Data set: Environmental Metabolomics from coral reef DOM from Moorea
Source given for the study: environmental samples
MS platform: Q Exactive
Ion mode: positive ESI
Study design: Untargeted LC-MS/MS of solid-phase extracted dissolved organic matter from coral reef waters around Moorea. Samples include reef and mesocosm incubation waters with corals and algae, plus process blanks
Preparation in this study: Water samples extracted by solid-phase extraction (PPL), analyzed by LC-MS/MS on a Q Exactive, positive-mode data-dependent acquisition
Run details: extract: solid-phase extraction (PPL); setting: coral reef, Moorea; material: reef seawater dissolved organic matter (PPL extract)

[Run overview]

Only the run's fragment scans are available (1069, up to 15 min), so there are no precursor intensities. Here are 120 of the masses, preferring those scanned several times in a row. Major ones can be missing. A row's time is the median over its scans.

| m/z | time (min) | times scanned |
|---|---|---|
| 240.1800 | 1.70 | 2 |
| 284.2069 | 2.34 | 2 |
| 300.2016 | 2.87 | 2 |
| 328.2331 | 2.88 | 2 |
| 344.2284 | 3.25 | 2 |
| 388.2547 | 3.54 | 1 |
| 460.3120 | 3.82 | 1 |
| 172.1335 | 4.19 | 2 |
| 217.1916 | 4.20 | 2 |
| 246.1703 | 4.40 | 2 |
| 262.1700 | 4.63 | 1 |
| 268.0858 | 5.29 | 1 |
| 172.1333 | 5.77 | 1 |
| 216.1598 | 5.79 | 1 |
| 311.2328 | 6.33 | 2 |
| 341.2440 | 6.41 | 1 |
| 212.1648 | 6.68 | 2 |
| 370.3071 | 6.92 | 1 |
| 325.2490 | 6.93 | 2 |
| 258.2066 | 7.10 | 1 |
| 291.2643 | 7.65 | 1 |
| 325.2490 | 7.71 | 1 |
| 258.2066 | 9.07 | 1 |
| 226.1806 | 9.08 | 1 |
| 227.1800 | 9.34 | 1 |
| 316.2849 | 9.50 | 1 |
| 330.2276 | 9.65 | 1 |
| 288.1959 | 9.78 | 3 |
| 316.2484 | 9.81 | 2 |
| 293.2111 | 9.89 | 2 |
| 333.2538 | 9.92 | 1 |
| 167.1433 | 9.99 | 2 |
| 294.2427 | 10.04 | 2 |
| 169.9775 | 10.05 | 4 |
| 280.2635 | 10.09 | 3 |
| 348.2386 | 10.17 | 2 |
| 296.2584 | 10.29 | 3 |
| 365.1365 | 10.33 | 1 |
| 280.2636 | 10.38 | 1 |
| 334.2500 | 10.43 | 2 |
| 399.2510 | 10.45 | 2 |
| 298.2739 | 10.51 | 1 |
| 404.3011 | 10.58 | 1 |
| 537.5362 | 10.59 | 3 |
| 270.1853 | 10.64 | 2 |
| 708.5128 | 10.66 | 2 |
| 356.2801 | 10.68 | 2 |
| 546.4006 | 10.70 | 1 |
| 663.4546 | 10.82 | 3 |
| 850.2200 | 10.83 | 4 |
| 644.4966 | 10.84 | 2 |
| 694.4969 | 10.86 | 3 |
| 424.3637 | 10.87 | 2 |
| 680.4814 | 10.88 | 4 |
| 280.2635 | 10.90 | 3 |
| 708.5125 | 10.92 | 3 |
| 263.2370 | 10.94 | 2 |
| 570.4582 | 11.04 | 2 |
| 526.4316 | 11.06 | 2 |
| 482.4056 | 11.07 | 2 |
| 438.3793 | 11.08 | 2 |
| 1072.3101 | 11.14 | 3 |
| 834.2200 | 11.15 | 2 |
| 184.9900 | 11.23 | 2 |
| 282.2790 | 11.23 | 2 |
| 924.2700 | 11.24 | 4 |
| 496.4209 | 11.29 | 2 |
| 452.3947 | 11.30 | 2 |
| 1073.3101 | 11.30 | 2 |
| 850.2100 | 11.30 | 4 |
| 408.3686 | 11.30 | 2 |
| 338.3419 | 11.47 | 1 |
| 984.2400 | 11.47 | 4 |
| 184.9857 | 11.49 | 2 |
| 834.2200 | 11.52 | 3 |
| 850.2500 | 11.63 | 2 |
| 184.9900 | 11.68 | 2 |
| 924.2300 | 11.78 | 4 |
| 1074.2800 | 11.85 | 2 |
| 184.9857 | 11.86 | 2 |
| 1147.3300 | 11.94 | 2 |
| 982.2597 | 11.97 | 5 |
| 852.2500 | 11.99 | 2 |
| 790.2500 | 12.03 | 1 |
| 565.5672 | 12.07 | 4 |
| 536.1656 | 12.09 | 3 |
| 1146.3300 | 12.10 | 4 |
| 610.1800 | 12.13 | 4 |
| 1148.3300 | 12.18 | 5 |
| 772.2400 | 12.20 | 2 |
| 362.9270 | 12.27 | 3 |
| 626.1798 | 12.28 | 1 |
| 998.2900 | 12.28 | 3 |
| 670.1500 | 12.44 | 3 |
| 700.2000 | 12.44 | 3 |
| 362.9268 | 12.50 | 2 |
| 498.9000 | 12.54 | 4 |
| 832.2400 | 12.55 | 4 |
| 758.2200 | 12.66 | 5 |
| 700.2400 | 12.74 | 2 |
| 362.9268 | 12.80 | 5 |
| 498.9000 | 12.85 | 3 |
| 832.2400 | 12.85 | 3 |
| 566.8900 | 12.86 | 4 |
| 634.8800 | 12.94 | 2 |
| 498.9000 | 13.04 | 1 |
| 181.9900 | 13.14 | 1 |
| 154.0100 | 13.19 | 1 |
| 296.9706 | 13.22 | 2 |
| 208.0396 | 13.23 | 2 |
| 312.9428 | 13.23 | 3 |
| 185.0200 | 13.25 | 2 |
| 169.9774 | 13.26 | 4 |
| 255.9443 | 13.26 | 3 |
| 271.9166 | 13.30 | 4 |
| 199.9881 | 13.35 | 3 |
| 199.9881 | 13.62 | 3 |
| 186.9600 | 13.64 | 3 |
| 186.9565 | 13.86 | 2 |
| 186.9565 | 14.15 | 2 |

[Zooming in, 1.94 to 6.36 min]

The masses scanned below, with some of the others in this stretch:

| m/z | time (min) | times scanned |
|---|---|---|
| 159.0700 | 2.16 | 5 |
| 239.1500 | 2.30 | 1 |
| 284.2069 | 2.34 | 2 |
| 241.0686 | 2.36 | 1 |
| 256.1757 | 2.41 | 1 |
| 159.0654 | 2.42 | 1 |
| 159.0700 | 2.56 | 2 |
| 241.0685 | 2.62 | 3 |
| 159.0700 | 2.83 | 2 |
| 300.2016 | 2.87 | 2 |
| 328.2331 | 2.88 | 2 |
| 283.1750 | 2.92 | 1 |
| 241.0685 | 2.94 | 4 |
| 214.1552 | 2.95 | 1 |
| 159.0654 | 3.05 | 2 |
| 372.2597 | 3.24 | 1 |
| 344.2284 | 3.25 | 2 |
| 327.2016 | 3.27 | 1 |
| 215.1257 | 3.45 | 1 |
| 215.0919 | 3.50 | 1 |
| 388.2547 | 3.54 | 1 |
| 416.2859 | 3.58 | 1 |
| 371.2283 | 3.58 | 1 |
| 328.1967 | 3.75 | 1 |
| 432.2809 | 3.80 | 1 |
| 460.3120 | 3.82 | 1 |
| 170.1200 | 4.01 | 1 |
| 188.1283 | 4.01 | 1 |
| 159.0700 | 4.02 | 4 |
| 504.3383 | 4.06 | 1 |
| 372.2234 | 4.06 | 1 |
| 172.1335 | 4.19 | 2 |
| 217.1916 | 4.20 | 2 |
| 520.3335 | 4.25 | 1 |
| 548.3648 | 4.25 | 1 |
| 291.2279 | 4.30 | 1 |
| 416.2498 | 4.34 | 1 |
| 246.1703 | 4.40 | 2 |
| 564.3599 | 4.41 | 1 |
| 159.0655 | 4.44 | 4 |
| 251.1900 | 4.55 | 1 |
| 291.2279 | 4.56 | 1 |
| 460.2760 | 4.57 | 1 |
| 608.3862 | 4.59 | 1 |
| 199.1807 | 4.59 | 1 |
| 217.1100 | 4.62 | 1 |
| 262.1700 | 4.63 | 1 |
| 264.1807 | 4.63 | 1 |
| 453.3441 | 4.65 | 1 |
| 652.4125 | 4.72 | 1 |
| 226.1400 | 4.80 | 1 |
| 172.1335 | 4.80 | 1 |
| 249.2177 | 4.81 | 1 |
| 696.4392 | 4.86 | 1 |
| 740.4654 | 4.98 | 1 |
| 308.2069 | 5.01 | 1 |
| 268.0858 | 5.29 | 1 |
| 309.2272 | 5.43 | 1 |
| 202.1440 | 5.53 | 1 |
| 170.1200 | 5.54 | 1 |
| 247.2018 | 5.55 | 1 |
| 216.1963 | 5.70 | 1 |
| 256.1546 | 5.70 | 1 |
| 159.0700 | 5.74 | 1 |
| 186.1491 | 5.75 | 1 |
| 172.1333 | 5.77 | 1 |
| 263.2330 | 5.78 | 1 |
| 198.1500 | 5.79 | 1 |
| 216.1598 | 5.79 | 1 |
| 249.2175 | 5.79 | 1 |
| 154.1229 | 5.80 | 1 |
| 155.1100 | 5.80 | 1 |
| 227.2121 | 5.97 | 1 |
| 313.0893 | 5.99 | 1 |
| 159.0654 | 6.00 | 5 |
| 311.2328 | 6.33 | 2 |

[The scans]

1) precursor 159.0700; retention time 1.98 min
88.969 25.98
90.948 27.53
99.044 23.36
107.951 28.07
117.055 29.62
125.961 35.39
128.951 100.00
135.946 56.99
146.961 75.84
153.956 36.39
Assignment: Likely inorganic or metal-containing ion. This scan alone may not settle the call.

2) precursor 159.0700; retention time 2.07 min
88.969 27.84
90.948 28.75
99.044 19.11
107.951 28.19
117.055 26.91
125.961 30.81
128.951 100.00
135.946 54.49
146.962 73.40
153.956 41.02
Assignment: Likely inorganic or metal-containing ion. This scan alone may not settle the call.

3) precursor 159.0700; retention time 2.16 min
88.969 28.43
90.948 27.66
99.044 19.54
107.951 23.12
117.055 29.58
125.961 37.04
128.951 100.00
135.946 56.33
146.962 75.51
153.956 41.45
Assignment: Likely inorganic or metal-containing ion. This scan alone may not settle the call.

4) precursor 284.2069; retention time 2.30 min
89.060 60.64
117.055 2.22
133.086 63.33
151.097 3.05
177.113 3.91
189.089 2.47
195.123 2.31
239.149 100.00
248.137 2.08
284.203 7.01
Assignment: [M+NH4]+ of C12H26O6; best candidate, uncertain: 3,6,9,12,15-Pentaoxaheptadecan-1-ol, CCOCCOCCOCCOCCOCCO. Likely class: Organooxygen compounds.
Possible structures for C12H26O6 [M+NH4]+ (probability):
3,6,9,12,15-Pentaoxaheptadecan-1-ol, CCOCCOCCOCCOCCOCCO, p=0.54
something else, p=0.46
Peaks:
m/z 89.060 C4H9O2+
m/z 133.086 C6H13O3+
m/z 239.149 C10H23O6+

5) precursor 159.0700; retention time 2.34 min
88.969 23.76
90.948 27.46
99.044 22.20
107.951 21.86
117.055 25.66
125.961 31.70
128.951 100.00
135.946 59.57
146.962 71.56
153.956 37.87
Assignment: Likely inorganic or metal-containing ion. This scan alone may not settle the call.

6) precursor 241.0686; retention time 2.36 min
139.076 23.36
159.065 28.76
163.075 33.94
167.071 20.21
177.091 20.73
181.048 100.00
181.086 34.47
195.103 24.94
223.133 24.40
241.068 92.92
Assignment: Tentatively triacetin, CC(=O)OCC(COC(C)=O)OC(C)=O or a related isomer (C9H14O6, [M+Na]+).
Peaks:
m/z 139.076 C8H11O2+
m/z 159.065 C7H11O4+
m/z 167.071 C9H11O3+
m/z 181.048 C7H10NaO4+
m/z 241.068 precursor

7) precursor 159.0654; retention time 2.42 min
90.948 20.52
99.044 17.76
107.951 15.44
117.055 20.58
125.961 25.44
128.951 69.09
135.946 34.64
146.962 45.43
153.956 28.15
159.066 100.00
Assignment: Likely inorganic or metal-containing ion.

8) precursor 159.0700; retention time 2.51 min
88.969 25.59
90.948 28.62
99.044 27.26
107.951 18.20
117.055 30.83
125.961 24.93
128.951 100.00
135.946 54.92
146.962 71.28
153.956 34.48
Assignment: Likely inorganic or metal-containing ion. This scan alone may not settle the call.

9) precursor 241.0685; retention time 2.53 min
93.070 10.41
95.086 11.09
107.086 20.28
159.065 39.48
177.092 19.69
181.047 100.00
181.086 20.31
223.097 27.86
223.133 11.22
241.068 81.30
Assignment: Tentatively triacetin, CC(=O)OCC(COC(C)=O)OC(C)=O or a related isomer (C9H14O6, [M+Na]+).
Peaks:
m/z 93.070 C7H9+
m/z 95.086 C7H11+
m/z 159.065 C7H11O4+
m/z 181.047 C7H10NaO4+
m/z 241.068 precursor

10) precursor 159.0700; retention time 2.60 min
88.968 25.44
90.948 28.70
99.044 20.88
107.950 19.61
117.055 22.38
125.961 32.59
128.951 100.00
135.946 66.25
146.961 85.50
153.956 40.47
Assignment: Likely inorganic or metal-containing ion. This scan alone may not settle the call.

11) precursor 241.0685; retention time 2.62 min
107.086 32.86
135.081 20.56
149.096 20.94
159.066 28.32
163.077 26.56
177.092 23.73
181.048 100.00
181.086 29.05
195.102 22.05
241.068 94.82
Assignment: Likely triacetin, CC(=O)OCC(COC(C)=O)OC(C)=O or a close isomer (C9H14O6, [M+Na]+).
Possible structures for C9H14O6 [M+Na]+ (probability):
triacetin, CC(=O)OCC(COC(C)=O)OC(C)=O, p=0.33
something else, p=0.67
Peaks:
m/z 159.066 C7H11O4+
m/z 181.048 C7H10NaO4+
m/z 241.068 precursor

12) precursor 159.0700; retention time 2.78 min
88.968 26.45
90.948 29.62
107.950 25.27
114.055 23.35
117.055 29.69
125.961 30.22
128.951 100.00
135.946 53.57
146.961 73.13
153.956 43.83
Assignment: Likely inorganic or metal-containing ion. This scan alone may not settle the call.

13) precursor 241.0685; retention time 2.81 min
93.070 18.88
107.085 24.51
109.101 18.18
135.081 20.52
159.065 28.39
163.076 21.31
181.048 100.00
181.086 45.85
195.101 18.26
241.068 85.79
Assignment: Likely triacetin, CC(=O)OCC(COC(C)=O)OC(C)=O or a close isomer (C9H14O6, [M+Na]+).
Possible structures for C9H14O6 [M+Na]+ (probability):
triacetin, CC(=O)OCC(COC(C)=O)OC(C)=O, p=0.34
something else, p=0.66
Peaks:
m/z 93.070 C7H9+
m/z 159.065 C7H11O4+
m/z 181.048 C7H10NaO4+
m/z 241.068 precursor

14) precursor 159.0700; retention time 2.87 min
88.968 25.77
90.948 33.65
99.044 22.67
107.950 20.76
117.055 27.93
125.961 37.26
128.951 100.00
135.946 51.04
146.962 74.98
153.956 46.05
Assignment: Likely inorganic or metal-containing ion. This scan alone may not settle the call.

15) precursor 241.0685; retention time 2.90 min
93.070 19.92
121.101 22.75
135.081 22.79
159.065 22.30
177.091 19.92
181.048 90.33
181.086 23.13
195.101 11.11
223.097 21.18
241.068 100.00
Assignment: Tentatively triacetin, CC(=O)OCC(COC(C)=O)OC(C)=O or a related isomer (C9H14O6, [M+Na]+).
Possible structures for C9H14O6 [M+Na]+ (probability):
triacetin, CC(=O)OCC(COC(C)=O)OC(C)=O, p=0.31
something else, p=0.69
Peaks:
m/z 93.070 C7H9+
m/z 159.065 C7H11O4+
m/z 181.048 C7H10NaO4+
m/z 241.068 precursor

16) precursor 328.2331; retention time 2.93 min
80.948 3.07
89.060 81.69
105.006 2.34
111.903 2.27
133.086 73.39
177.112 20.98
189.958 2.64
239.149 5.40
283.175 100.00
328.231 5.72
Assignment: [M+NH4]+ of C14H30O7; best candidate, uncertain: CCOCCOCCOCCOCCOCCOCCO. Likely class: Organooxygen compounds.
Possible structures for C14H30O7 [M+NH4]+ (probability):
CCOCCOCCOCCOCCOCCOCCO, p=0.63
something else, p=0.37
Peaks:
m/z 89.060 C4H9O2+
m/z 133.086 C6H13O3+
m/z 177.112 C8H17O4+
m/z 239.149 C10H23O6+
m/z 283.175 C12H27O7+
m/z 328.231 precursor

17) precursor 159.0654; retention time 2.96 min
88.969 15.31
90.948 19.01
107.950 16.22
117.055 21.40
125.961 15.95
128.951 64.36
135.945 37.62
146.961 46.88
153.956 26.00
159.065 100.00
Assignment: Likely inorganic or metal-containing ion. May be an in-source fragment.

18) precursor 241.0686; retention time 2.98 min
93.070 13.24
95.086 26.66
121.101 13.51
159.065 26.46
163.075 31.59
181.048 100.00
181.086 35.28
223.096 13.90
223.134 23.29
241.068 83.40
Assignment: Likely triacetin, CC(=O)OCC(COC(C)=O)OC(C)=O or a close isomer (C9H14O6, [M+Na]+).
Possible structures for C9H14O6 [M+Na]+ (probability):
triacetin, CC(=O)OCC(COC(C)=O)OC(C)=O, p=0.34
something else, p=0.66
Peaks:
m/z 93.070 C7H9+
m/z 95.086 C7H11+
m/z 159.065 C7H11O4+
m/z 181.048 C7H10NaO4+
m/z 241.068 precursor

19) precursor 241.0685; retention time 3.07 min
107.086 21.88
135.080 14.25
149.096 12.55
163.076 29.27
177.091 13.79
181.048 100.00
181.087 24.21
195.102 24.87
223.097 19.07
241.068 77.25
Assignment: Tentatively triacetin, CC(=O)OCC(COC(C)=O)OC(C)=O or a related isomer (C9H14O6, [M+Na]+).

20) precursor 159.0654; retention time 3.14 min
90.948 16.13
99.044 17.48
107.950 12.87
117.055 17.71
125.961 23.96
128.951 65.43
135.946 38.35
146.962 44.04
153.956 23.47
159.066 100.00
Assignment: Likely inorganic or metal-containing ion.

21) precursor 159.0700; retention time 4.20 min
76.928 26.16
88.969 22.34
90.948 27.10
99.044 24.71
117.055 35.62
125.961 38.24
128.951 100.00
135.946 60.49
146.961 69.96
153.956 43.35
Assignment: Likely inorganic or metal-containing ion. This scan alone may not settle the call.

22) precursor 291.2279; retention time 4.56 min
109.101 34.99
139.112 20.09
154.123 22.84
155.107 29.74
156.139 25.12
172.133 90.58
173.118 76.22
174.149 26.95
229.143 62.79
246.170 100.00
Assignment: Ion C14H31N2O4+, likely [M+NH4]+ of C14H27NO4; structure open.
Peaks:
m/z 109.101 C8H13+
m/z 139.112 C9H15O+
m/z 154.123 C9H16NO+
m/z 155.107 C9H15O2+
m/z 156.139 C9H18NO+
m/z 172.133 C9H18NO2+
m/z 173.118 C9H17O3+
m/z 174.149 C9H20NO2+
m/z 246.170 C12H24NO4+

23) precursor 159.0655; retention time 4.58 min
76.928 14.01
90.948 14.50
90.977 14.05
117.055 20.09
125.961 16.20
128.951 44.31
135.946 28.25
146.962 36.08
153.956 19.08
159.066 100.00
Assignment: Ion formula C7H11O4+; adduct and structure open. This scan alone may not settle the call. Much of the strong signal is not assigned to this ion.

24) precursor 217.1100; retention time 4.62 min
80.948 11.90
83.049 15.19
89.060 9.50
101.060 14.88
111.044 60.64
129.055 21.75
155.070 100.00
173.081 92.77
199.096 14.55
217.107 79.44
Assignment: Fragments with one fitting formula: 83.049 C5H7O+. Formula: undetermined. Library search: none.

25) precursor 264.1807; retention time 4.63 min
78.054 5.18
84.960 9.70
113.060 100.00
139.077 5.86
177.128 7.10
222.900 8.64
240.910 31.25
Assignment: Tentative composition C12H26NO5+.
Possible structures for C12H22O5 [M+NH4]+ (probability):
2-[2-(2-ethoxyethoxy)ethoxy]ethyl 2-methylprop-2-enoate, C=C(C)C(=O)OCCOCCOCCOCC, p=0.27
something else, p=0.73
Peaks:
m/z 113.060 C6H9O2+

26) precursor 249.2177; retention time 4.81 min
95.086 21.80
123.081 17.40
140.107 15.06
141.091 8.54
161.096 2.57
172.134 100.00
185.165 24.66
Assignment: Ranked ion formulas (unconfirmed): C12H29N2O3+ 0.46. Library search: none.

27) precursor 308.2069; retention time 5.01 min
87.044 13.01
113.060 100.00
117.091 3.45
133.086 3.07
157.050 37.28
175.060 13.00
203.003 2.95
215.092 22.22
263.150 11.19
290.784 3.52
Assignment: Tentative composition C14H30NO6+. This ion alone may not settle the call.
Peaks:
m/z 87.044 C4H7O2+
m/z 113.060 C6H9O2+
m/z 157.050 C7H9O4+
m/z 263.150 C12H23O6+

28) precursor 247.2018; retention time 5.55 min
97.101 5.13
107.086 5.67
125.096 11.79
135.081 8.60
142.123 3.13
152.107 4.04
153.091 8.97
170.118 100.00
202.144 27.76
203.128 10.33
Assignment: Tentative composition C12H27N2O3+.
Peaks:
m/z 97.101 C7H13+
m/z 107.086 C8H11+
m/z 125.096 C8H13O+
m/z 135.081 C9H11O+
m/z 152.107 C9H14NO+
m/z 170.118 C9H16NO2+
m/z 202.144 C10H20NO3+

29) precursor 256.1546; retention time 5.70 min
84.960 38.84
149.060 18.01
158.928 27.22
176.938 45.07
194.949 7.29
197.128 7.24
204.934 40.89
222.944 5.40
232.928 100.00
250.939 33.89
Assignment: Likely inorganic or metal-containing ion.

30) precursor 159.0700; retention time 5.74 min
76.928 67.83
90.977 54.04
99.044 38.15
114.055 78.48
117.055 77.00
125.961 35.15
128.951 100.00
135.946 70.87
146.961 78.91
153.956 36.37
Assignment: Likely inorganic or metal-containing ion. This scan alone may not settle the call.

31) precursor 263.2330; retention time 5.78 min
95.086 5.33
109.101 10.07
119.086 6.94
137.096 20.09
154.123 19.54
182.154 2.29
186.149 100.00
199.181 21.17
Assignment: Ranked ion formulas (unconfirmed): C13H31N2O3+ 0.56. Top candidate: [M+H]+ of C13H30N2O3. If C13H31N2O3+: peaks explained: 199.181 C11H23N2O+, 186.149 C10H20NO2+, 137.096 C9H13O+, 119.086 C9H11+, 109.101 C8H13+, 95.086 C7H11+. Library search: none.

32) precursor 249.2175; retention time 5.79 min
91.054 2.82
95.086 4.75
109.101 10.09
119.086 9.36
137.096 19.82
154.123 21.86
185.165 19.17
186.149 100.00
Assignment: Ranked ion formulas (unconfirmed): C12H29N2O3+ 0.72. If C12H29N2O3+: fragments: 186.149 C10H20NO2+, 185.165 C10H21N2O+, 154.123 C9H16NO+, 119.086 C9H11+, 109.101 C8H13+, 95.086 C7H11+. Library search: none.

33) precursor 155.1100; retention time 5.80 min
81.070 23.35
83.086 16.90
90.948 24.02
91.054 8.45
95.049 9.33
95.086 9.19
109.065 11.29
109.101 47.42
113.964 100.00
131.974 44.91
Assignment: Formula: undetermined. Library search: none.

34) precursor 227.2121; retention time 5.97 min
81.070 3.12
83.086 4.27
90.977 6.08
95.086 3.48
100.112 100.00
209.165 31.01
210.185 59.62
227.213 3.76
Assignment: Ion C13H27N2O+, likely [M+H]+ of C13H26N2O; structure open.
Peaks:
m/z 83.086 C6H11+
m/z 100.112 C6H14N+
m/z 210.185 C13H24NO+
m/z 227.213 precursor

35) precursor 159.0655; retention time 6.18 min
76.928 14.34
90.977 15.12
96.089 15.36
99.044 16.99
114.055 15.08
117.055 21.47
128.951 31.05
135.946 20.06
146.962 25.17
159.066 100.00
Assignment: Tentative composition C7H11O4+. This scan alone may not settle the call.

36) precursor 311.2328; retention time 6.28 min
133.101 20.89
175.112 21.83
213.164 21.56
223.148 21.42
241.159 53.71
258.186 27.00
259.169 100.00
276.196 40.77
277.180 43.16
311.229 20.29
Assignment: Neutral losses: H2O + NH3 to 276.196. Ranked ion formulas (unconfirmed): C17H31N2O3+ 0.58. If C17H31N2O3+: peaks explained: 276.196 C17H26NO2+, 258.186 C17H24NO+, 213.164 C16H21+, 133.101 C10H13+. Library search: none.

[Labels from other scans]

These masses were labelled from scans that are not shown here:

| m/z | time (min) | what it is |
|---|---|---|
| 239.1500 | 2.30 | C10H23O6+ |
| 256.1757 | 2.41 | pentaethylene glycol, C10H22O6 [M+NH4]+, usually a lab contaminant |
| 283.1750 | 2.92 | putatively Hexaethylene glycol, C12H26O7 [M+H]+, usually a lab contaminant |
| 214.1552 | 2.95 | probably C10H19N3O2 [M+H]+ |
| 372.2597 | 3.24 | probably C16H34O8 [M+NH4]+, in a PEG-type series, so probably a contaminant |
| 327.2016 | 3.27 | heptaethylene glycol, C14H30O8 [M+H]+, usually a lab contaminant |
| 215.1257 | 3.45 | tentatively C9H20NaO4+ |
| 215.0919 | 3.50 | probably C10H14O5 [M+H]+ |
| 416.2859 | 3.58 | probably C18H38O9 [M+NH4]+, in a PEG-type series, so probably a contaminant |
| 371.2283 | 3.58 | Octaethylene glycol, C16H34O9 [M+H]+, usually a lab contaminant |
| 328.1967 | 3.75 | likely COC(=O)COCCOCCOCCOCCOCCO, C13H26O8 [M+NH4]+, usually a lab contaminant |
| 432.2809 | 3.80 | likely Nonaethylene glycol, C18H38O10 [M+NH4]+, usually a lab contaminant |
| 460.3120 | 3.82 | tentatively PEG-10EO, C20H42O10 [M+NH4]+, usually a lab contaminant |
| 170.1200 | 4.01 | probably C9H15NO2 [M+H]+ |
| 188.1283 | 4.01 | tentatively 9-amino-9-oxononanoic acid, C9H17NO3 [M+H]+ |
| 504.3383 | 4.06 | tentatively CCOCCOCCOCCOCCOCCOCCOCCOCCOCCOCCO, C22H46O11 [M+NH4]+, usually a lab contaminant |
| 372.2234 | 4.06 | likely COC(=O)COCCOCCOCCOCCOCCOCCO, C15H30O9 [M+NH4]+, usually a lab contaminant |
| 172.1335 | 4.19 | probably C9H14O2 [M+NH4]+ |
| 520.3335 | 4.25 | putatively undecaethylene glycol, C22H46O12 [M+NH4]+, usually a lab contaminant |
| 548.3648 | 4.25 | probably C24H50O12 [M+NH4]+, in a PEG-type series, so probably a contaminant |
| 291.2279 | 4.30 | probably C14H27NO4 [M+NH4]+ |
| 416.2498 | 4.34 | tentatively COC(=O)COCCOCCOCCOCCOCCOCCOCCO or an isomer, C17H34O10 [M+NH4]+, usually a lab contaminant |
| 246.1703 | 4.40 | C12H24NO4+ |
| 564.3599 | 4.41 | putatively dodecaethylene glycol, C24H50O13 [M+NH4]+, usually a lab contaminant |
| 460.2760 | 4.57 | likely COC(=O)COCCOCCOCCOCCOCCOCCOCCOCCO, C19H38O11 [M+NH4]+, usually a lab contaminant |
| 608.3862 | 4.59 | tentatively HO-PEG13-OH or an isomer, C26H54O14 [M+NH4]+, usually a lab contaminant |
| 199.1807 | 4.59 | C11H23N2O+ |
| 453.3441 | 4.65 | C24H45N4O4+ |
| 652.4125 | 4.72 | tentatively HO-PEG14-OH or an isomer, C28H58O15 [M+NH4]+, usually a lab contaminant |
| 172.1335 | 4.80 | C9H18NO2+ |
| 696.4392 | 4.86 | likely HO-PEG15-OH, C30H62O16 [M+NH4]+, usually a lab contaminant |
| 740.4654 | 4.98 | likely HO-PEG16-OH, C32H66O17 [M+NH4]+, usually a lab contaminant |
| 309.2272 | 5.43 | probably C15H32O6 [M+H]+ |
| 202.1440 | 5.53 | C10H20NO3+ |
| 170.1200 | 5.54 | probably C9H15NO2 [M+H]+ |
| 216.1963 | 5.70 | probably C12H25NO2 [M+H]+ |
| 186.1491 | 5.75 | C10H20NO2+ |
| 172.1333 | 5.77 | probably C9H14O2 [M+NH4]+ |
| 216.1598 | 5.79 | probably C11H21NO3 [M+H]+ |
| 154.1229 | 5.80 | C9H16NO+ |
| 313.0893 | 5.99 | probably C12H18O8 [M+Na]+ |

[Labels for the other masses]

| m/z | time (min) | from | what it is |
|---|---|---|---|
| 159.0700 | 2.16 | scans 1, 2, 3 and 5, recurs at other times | probably an inorganic or metal-containing ion (perhaps background, or a peak's tail) |
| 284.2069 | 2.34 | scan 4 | tentatively 3,6,9,12,15-Pentaoxaheptadecan-1-ol, C12H26O6 [M+NH4]+, usually a lab contaminant |
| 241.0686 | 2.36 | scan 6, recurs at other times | tentatively triacetin or an isomer, C9H14O6 [M+Na]+ (perhaps background, or a peak's tail) |
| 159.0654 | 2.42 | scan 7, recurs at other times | probably an inorganic or metal-containing ion (perhaps background, or a peak's tail) |
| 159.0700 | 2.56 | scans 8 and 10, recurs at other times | probably an inorganic or metal-containing ion (perhaps background, or a peak's tail) |
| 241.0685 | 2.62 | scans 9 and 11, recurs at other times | likely triacetin or an isomer, C9H14O6 [M+Na]+ (perhaps background, or a peak's tail) |
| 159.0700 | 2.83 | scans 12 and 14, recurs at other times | probably an inorganic or metal-containing ion (perhaps background, or a peak's tail) |
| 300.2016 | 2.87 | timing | probably [M+NH4]+ of the molecule that gives 283.1750 (putatively Hexaethylene glycol), usually a lab contaminant |
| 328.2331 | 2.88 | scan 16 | tentatively CCOCCOCCOCCOCCOCCOCCO, C14H30O7 [M+NH4]+, usually a lab contaminant |
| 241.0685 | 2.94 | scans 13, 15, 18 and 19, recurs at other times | likely triacetin or an isomer, C9H14O6 [M+Na]+ (perhaps background, or a peak's tail) |
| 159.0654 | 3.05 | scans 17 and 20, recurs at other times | probably an inorganic or metal-containing ion (perhaps background, or a peak's tail) |
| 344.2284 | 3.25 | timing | probably [M+NH4]+ of the molecule that gives 327.2016 (heptaethylene glycol), usually a lab contaminant |
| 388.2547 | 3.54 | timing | probably [M+NH4]+ of the molecule that gives 371.2283 (Octaethylene glycol), usually a lab contaminant |
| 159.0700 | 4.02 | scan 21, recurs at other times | probably an inorganic or metal-containing ion (perhaps background, or a peak's tail) |
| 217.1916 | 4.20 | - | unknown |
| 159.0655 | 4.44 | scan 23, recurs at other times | probably C7H11O4+ (the spectrum may be mixed) (perhaps background, or a peak's tail) |
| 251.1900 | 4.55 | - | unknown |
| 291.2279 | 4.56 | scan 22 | probably C14H27NO4 [M+NH4]+ |
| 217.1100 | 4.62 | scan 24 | unknown |
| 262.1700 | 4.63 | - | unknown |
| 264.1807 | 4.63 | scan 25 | tentatively C12H26NO5+ |
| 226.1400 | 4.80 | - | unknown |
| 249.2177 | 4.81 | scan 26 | unknown |
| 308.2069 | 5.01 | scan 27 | tentatively C14H30NO6+ |
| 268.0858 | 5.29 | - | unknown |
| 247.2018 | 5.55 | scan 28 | tentatively C12H27N2O3+ |
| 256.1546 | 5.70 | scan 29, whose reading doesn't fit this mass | unknown |
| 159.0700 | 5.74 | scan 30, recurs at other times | probably an inorganic or metal-containing ion (perhaps background, or a peak's tail) |
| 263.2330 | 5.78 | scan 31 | unknown |
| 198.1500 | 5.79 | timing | probably [M+H-H2O]+ of the molecule that gives 216.1598 (C11H21NO3) |
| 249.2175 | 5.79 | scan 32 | unknown |
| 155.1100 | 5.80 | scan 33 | unknown |
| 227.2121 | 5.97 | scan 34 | probably C13H26N2O [M+H]+ |
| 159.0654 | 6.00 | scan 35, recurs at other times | tentatively C7H11O4+ (perhaps background, or a peak's tail) |
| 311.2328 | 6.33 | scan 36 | unknown |

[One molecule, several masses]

- At 2.92 min, 2 masses probably come from one molecule, putatively Hexaethylene glycol (C12H26O7), usually a lab contaminant: 283.1750 [M+H]+ and 300.2016 [M+NH4]+.
- At 3.27 min, 2 masses probably come from one molecule, heptaethylene glycol (C14H30O8), usually a lab contaminant: 327.2016 [M+H]+ and 344.2284 [M+NH4]+.
- At 3.58 min, 2 masses probably come from one molecule, Octaethylene glycol (C16H34O9), usually a lab contaminant: 371.2283 [M+H]+ and 388.2547 [M+NH4]+.
- At 5.79 min, 2 masses probably come from one molecule, C11H21NO3: 216.1598 [M+H]+ and 198.1500 [M+H-H2O]+.